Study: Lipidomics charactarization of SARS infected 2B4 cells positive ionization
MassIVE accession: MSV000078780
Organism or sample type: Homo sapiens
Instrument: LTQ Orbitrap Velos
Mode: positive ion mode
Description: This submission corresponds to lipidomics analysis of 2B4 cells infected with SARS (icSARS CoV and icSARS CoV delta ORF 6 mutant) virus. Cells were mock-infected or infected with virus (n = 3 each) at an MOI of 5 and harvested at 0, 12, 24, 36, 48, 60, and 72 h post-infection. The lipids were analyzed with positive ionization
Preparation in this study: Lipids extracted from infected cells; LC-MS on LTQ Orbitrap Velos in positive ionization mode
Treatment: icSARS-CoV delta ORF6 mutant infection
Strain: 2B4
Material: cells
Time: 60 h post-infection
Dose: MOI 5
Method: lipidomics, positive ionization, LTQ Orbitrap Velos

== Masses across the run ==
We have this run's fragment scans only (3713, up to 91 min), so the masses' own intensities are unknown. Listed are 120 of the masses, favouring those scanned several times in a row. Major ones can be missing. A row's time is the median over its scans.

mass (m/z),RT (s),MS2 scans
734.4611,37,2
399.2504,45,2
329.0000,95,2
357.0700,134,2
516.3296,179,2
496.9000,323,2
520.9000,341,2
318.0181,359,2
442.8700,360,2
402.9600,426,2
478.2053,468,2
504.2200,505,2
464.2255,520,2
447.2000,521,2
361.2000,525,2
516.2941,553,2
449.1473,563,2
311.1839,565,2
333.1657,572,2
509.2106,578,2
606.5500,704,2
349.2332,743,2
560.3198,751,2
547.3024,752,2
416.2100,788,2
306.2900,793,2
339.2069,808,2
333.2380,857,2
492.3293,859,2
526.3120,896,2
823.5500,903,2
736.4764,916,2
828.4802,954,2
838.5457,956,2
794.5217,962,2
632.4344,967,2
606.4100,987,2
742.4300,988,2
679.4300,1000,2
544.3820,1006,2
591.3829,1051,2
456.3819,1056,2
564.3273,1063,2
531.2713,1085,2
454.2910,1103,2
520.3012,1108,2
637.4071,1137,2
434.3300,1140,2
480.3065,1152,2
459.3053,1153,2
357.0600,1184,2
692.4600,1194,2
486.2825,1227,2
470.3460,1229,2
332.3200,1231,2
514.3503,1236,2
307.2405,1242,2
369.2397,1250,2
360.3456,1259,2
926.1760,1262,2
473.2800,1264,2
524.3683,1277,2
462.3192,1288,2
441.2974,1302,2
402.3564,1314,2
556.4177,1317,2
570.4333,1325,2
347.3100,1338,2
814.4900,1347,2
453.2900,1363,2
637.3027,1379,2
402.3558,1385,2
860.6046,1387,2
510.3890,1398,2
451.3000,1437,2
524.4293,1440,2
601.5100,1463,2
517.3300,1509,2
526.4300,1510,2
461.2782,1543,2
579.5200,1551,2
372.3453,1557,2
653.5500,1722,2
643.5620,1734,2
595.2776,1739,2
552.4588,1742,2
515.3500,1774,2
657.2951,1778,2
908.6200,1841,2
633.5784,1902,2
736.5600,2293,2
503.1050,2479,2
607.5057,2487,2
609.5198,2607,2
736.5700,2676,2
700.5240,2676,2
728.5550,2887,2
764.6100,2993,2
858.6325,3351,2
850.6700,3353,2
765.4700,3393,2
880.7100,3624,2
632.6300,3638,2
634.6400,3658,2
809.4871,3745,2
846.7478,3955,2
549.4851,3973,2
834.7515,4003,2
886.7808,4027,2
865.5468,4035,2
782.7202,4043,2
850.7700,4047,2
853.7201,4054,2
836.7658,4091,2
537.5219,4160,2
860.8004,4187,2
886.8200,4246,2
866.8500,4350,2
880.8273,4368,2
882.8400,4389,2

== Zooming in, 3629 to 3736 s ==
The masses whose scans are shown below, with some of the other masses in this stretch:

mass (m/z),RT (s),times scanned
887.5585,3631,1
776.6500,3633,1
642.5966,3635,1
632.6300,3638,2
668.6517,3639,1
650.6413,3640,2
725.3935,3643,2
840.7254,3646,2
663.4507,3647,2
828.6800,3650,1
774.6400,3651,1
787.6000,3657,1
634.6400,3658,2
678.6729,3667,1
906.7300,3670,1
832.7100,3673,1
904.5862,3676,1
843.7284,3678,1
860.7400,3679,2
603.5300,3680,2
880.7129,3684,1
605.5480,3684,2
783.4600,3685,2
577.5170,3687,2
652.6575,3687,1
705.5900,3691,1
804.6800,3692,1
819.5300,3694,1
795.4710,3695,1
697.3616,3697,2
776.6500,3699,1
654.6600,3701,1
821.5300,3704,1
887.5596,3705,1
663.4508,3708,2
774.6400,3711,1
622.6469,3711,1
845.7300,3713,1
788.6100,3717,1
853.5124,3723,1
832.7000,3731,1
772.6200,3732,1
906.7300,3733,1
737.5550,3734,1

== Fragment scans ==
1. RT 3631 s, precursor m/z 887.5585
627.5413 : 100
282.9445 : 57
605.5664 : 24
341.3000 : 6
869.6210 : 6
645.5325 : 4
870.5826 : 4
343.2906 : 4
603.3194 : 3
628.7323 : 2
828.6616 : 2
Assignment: Best ion formula, uncertain: C47H84O13P+. This scan alone may not settle the call.

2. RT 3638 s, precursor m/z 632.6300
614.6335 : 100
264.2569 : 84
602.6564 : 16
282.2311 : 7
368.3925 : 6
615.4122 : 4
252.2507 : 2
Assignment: Composition C42H82NO2+; not identified further. This scan alone may not settle the call. Much of the strong signal is not assigned to this ion.

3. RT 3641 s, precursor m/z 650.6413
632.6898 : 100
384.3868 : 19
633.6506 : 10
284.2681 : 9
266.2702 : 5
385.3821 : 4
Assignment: Composition C42H84NO3+; not identified further. This scan alone may not settle the call.

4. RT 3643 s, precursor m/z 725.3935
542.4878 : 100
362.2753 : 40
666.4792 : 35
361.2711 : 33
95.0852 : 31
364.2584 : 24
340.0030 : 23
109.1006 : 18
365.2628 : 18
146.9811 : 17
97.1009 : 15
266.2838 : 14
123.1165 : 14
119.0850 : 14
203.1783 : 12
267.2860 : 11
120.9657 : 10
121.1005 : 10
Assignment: By mass alone: 123.1165 C9H15+, 121.1005 C9H13+, 119.0850 C9H11+, 109.1006 C8H13+, 97.1009 C7H13+, 95.0852 C7H11+.

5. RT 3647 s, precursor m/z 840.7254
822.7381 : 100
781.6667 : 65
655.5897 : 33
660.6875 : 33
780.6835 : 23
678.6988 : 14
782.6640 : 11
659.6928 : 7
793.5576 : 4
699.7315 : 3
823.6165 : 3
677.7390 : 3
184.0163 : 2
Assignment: Best ion formula, uncertain: C50H98NO8+. Much of the strong signal is not assigned to this ion.

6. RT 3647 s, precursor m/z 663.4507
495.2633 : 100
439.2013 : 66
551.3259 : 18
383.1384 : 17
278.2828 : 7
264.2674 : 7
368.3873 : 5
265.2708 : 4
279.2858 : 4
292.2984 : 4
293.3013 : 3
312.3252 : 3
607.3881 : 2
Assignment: [M+H]+ of C42H63O4P; probably Tris(2,4-di-tert-butylphenyl)phosphate, CC(C)(C)c1ccc(OP(=O)(Oc2ccc(C(C)(C)C)cc2C(C)(C)C)Oc2ccc(C(C)(C)C)cc2C(C)(C)C)c(C(C)(C)C)c1 or a near isomer. Class: Organic phosphoric acids and derivatives.
Structure candidates for C42H63O4P [M+H]+, most likely first: Tris(2,4-di-tert-butylphenyl)phosphate, CC(C)(C)c1ccc(OP(=O)(Oc2ccc(C(C)(C)C)cc2C(C)(C)C)Oc2ccc(C(C)(C)C)cc2C(C)(C)C)c(C(C)(C)C)c1, p=0.42 | tris(3,5-ditert-butylphenyl) phosphate, CC(C)(C)c1cc(OP(=O)(Oc2cc(C(C)(C)C)cc(C(C)(C)C)c2)Oc2cc(C(C)(C)C)cc(C(C)(C)C)c2)cc(C(C)(C)C)c1, p=0.03 | other, p=0.55
Peak assignments: 383.1384 C22H24O4P+ | 439.2013 C26H32O4P+ | 495.2633 C30H40O4P+ (C12H24 lost) | 551.3259 C34H48O4P+ (C8H16 lost)

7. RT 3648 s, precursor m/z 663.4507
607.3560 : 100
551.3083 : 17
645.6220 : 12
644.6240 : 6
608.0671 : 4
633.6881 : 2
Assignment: Composition C42H64O4P+; not identified further. This scan alone may not settle the call. Much of the strong signal is not assigned to this ion.

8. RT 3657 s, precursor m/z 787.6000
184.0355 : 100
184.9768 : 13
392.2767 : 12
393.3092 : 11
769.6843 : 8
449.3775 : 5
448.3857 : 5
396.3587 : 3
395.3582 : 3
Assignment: Best ion formula, uncertain: C44H85NO8P+. What was isolated is the M+1 isotope of that ion.

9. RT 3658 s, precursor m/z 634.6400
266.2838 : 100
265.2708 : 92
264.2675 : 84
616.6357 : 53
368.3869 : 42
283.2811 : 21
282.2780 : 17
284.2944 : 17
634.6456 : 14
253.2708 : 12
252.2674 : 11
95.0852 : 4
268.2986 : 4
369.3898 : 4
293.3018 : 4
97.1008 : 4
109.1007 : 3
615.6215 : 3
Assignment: Reads as inorganic or metal-containing ion. This scan alone may not settle the call.

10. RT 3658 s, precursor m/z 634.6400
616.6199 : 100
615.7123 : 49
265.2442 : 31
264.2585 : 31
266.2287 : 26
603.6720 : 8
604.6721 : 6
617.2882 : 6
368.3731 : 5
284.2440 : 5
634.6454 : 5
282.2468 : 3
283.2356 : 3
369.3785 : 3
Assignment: Reads as inorganic or metal-containing ion. This scan alone may not settle the call.

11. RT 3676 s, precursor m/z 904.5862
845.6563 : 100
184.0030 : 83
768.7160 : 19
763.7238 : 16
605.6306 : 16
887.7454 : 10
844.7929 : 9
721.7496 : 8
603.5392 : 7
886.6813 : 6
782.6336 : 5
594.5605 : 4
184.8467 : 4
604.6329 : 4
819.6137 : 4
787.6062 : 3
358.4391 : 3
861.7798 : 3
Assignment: Best ion formula, uncertain: C47H87NO13P+. Much of the strong signal is not assigned to this ion.

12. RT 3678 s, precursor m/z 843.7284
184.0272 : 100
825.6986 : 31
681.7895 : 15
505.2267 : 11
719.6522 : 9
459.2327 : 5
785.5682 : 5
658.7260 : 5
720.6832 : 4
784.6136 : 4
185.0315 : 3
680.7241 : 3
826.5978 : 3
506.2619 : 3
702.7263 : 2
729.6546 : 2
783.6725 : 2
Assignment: Tentatively the lipid SM 44:1;O2 (C49H99N2O6P, [M+H]+). This scan alone may not settle the call.
Peak assignments: 184.0272 C8H9O3P+•

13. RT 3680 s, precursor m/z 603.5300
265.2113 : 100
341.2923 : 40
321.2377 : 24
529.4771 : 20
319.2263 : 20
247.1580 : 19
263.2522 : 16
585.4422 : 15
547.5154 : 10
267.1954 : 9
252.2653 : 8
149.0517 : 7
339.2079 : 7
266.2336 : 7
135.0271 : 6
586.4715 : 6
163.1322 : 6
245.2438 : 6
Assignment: Composition C39H71O4+; not identified further. This scan alone may not settle the call. Much of the strong signal is not assigned to this ion.

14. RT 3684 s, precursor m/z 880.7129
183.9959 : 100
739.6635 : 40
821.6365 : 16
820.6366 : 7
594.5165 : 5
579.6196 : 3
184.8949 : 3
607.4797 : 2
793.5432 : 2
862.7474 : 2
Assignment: Best ion formula, uncertain: C52H99NO7P+. This scan alone may not settle the call.

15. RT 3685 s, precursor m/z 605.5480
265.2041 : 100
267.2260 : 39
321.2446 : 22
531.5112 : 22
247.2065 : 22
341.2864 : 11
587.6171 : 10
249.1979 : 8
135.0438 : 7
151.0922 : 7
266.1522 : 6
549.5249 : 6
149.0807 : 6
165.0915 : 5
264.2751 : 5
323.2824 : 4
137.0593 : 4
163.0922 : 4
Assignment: Composition C39H73O4+; not identified further. This scan alone may not settle the call.

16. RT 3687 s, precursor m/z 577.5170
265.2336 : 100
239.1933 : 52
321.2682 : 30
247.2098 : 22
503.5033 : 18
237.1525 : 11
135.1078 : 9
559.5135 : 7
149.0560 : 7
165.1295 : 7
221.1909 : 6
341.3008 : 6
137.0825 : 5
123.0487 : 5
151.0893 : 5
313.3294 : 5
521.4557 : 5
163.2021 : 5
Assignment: Composition C37H69O4+; not identified further. This scan alone may not settle the call.

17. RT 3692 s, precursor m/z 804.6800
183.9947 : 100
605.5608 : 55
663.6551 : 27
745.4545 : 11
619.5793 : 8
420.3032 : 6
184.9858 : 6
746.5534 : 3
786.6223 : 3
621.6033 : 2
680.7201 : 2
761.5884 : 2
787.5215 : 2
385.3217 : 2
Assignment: Best ion formula, uncertain: C46H95NO7P+.

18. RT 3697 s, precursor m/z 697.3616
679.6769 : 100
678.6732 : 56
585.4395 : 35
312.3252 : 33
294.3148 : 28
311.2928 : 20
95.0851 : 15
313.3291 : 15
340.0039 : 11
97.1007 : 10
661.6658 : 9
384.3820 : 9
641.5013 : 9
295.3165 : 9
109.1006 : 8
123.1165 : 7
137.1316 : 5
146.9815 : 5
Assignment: By mass alone: 137.1316 C10H17+, 123.1165 C9H15+, 109.1006 C8H13+, 97.1007 C7H13+, 95.0851 C7H11+.

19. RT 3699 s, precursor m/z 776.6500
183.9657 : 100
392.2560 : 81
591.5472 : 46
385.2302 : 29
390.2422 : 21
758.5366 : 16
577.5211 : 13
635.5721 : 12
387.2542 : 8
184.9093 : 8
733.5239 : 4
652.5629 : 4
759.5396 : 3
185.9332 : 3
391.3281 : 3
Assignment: Best ion formula, uncertain: C44H91NO7P+. This scan alone may not settle the call.

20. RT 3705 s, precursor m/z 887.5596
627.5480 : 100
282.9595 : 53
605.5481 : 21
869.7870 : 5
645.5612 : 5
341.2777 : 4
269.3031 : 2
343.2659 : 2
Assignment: Tentatively the lipid PI 38:4 (C47H83O13P, [M+H]+). This scan alone may not settle the call.
Peak assignments: 605.5481 C39H73O4+ | 627.5480 C45H71O+ | 645.5612 C38H77O7+

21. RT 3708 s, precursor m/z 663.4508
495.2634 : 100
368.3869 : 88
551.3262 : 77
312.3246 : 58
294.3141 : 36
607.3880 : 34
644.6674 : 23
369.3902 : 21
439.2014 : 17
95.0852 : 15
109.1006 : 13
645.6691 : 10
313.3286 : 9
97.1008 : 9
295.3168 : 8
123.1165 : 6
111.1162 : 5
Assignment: Likely formula C42H63O4P ([M+H]+, ion C42H64O4P+).
Structure candidates for C42H63O4P [M+H]+, most likely first: Tris(2,4-di-tert-butylphenyl)phosphate, CC(C)(C)c1ccc(OP(=O)(Oc2ccc(C(C)(C)C)cc2C(C)(C)C)Oc2ccc(C(C)(C)C)cc2C(C)(C)C)c(C(C)(C)C)c1, p=0.29 | tris(3,5-ditert-butylphenyl) phosphate, CC(C)(C)c1cc(OP(=O)(Oc2cc(C(C)(C)C)cc(C(C)(C)C)c2)Oc2cc(C(C)(C)C)cc(C(C)(C)C)c2)cc(C(C)(C)C)c1, p=0.06 | tris(2,5-ditert-butylphenyl) phosphate, CC(C)(C)c1ccc(C(C)(C)C)c(OP(=O)(Oc2cc(C(C)(C)C)ccc2C(C)(C)C)Oc2cc(C(C)(C)C)ccc2C(C)(C)C)c1, p=0.03 | other, p=0.62
Peak assignments: 95.0852 C7H11+ | 97.1008 C7H13+ | 109.1006 C8H13+ | 111.1162 C8H15+ | 123.1165 C9H15+ | 439.2014 C26H32O4P+ | 495.2634 C30H40O4P+ (C12H24 lost) | 551.3262 C34H48O4P+ (C8H16 lost) | 607.3880 C38H56O4P+ (C4H8 lost)

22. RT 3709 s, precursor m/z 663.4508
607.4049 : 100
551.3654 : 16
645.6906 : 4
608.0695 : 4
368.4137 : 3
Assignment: Best ion formula, uncertain: C42H64O4P+. This scan alone may not settle the call.

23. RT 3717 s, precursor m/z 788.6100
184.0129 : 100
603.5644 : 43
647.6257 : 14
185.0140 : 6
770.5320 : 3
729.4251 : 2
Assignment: Composition C44H87NO8P+; not identified further. This scan alone may not settle the call.

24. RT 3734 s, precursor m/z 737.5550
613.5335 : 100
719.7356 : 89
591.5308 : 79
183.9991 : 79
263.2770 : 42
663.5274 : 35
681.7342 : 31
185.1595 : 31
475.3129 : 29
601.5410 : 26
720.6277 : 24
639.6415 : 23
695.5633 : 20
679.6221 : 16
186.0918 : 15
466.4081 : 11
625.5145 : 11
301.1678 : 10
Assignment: Best ion formula, uncertain: C42H78N2O6P+. This scan alone may not settle the call.

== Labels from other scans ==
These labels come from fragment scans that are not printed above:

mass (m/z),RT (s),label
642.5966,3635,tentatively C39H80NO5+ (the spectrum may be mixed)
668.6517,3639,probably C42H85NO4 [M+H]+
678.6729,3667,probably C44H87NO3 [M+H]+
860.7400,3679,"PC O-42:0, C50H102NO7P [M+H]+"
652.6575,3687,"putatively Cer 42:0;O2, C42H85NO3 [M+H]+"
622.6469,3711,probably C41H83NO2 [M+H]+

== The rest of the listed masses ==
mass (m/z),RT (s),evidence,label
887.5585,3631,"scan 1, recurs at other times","tentatively C47H84O13P+ (perhaps background, or a peak's tail)"
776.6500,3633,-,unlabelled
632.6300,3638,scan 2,probably C42H82NO2+ (the spectrum may be mixed)
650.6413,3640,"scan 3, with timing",probably [M+H-H2O]+ of the molecule that gives 668.6517 (C42H85NO4)
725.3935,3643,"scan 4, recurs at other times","unlabelled (perhaps background, or a peak's tail)"
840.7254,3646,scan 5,tentatively C50H98NO8+ (the spectrum may be mixed)
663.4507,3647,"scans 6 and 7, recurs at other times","likely Tris(2,4-di-tert-butylphenyl)phosphate or an isomer, C42H63O4P [M+H]+, usually a lab contaminant (perhaps background, or a peak's tail)"
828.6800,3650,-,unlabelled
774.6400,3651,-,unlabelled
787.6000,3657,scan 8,perhaps an isotope peak of C44H85NO8P+
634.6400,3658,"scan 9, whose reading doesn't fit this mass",unlabelled
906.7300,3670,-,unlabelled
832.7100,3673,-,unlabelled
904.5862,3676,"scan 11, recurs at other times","tentatively C47H87NO13P+ (the spectrum may be mixed) (perhaps background, or a peak's tail)"
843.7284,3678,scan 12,"tentatively SM 44:1;O2, C49H99N2O6P [M+H]+"
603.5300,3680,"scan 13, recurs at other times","probably C39H71O4+ (the spectrum may be mixed) (perhaps background, or a peak's tail)"
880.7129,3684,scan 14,tentatively C52H99NO7P+
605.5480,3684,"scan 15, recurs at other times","probably C39H73O4+ (perhaps background, or a peak's tail)"
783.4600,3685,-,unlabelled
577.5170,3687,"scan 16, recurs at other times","probably C37H69O4+ (perhaps background, or a peak's tail)"
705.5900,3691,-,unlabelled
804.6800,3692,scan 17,tentatively C46H95NO7P+
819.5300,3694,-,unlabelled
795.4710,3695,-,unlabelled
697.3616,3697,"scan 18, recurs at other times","unlabelled (perhaps background, or a peak's tail)"
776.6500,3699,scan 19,tentatively C44H91NO7P+
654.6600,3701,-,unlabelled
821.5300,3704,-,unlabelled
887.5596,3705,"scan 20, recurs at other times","tentatively PI 38:4, C47H83O13P [M+H]+ (perhaps background, or a peak's tail)"
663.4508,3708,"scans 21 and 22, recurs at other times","probably C42H63O4P [M+H]+ (perhaps background, or a peak's tail)"
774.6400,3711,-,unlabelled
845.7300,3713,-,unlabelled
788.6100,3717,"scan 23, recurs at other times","probably C44H87NO8P+ (perhaps background, or a peak's tail)"
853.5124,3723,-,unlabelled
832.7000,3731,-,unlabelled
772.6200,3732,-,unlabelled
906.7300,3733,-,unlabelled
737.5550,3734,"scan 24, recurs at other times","tentatively C42H78N2O6P+ (perhaps background, or a peak's tail)"

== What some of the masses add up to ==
- At 3639 s, 2 masses probably come from one molecule, C42H85NO4: 668.6517 [M+H]+ and 650.6413 [M+H-H2O]+.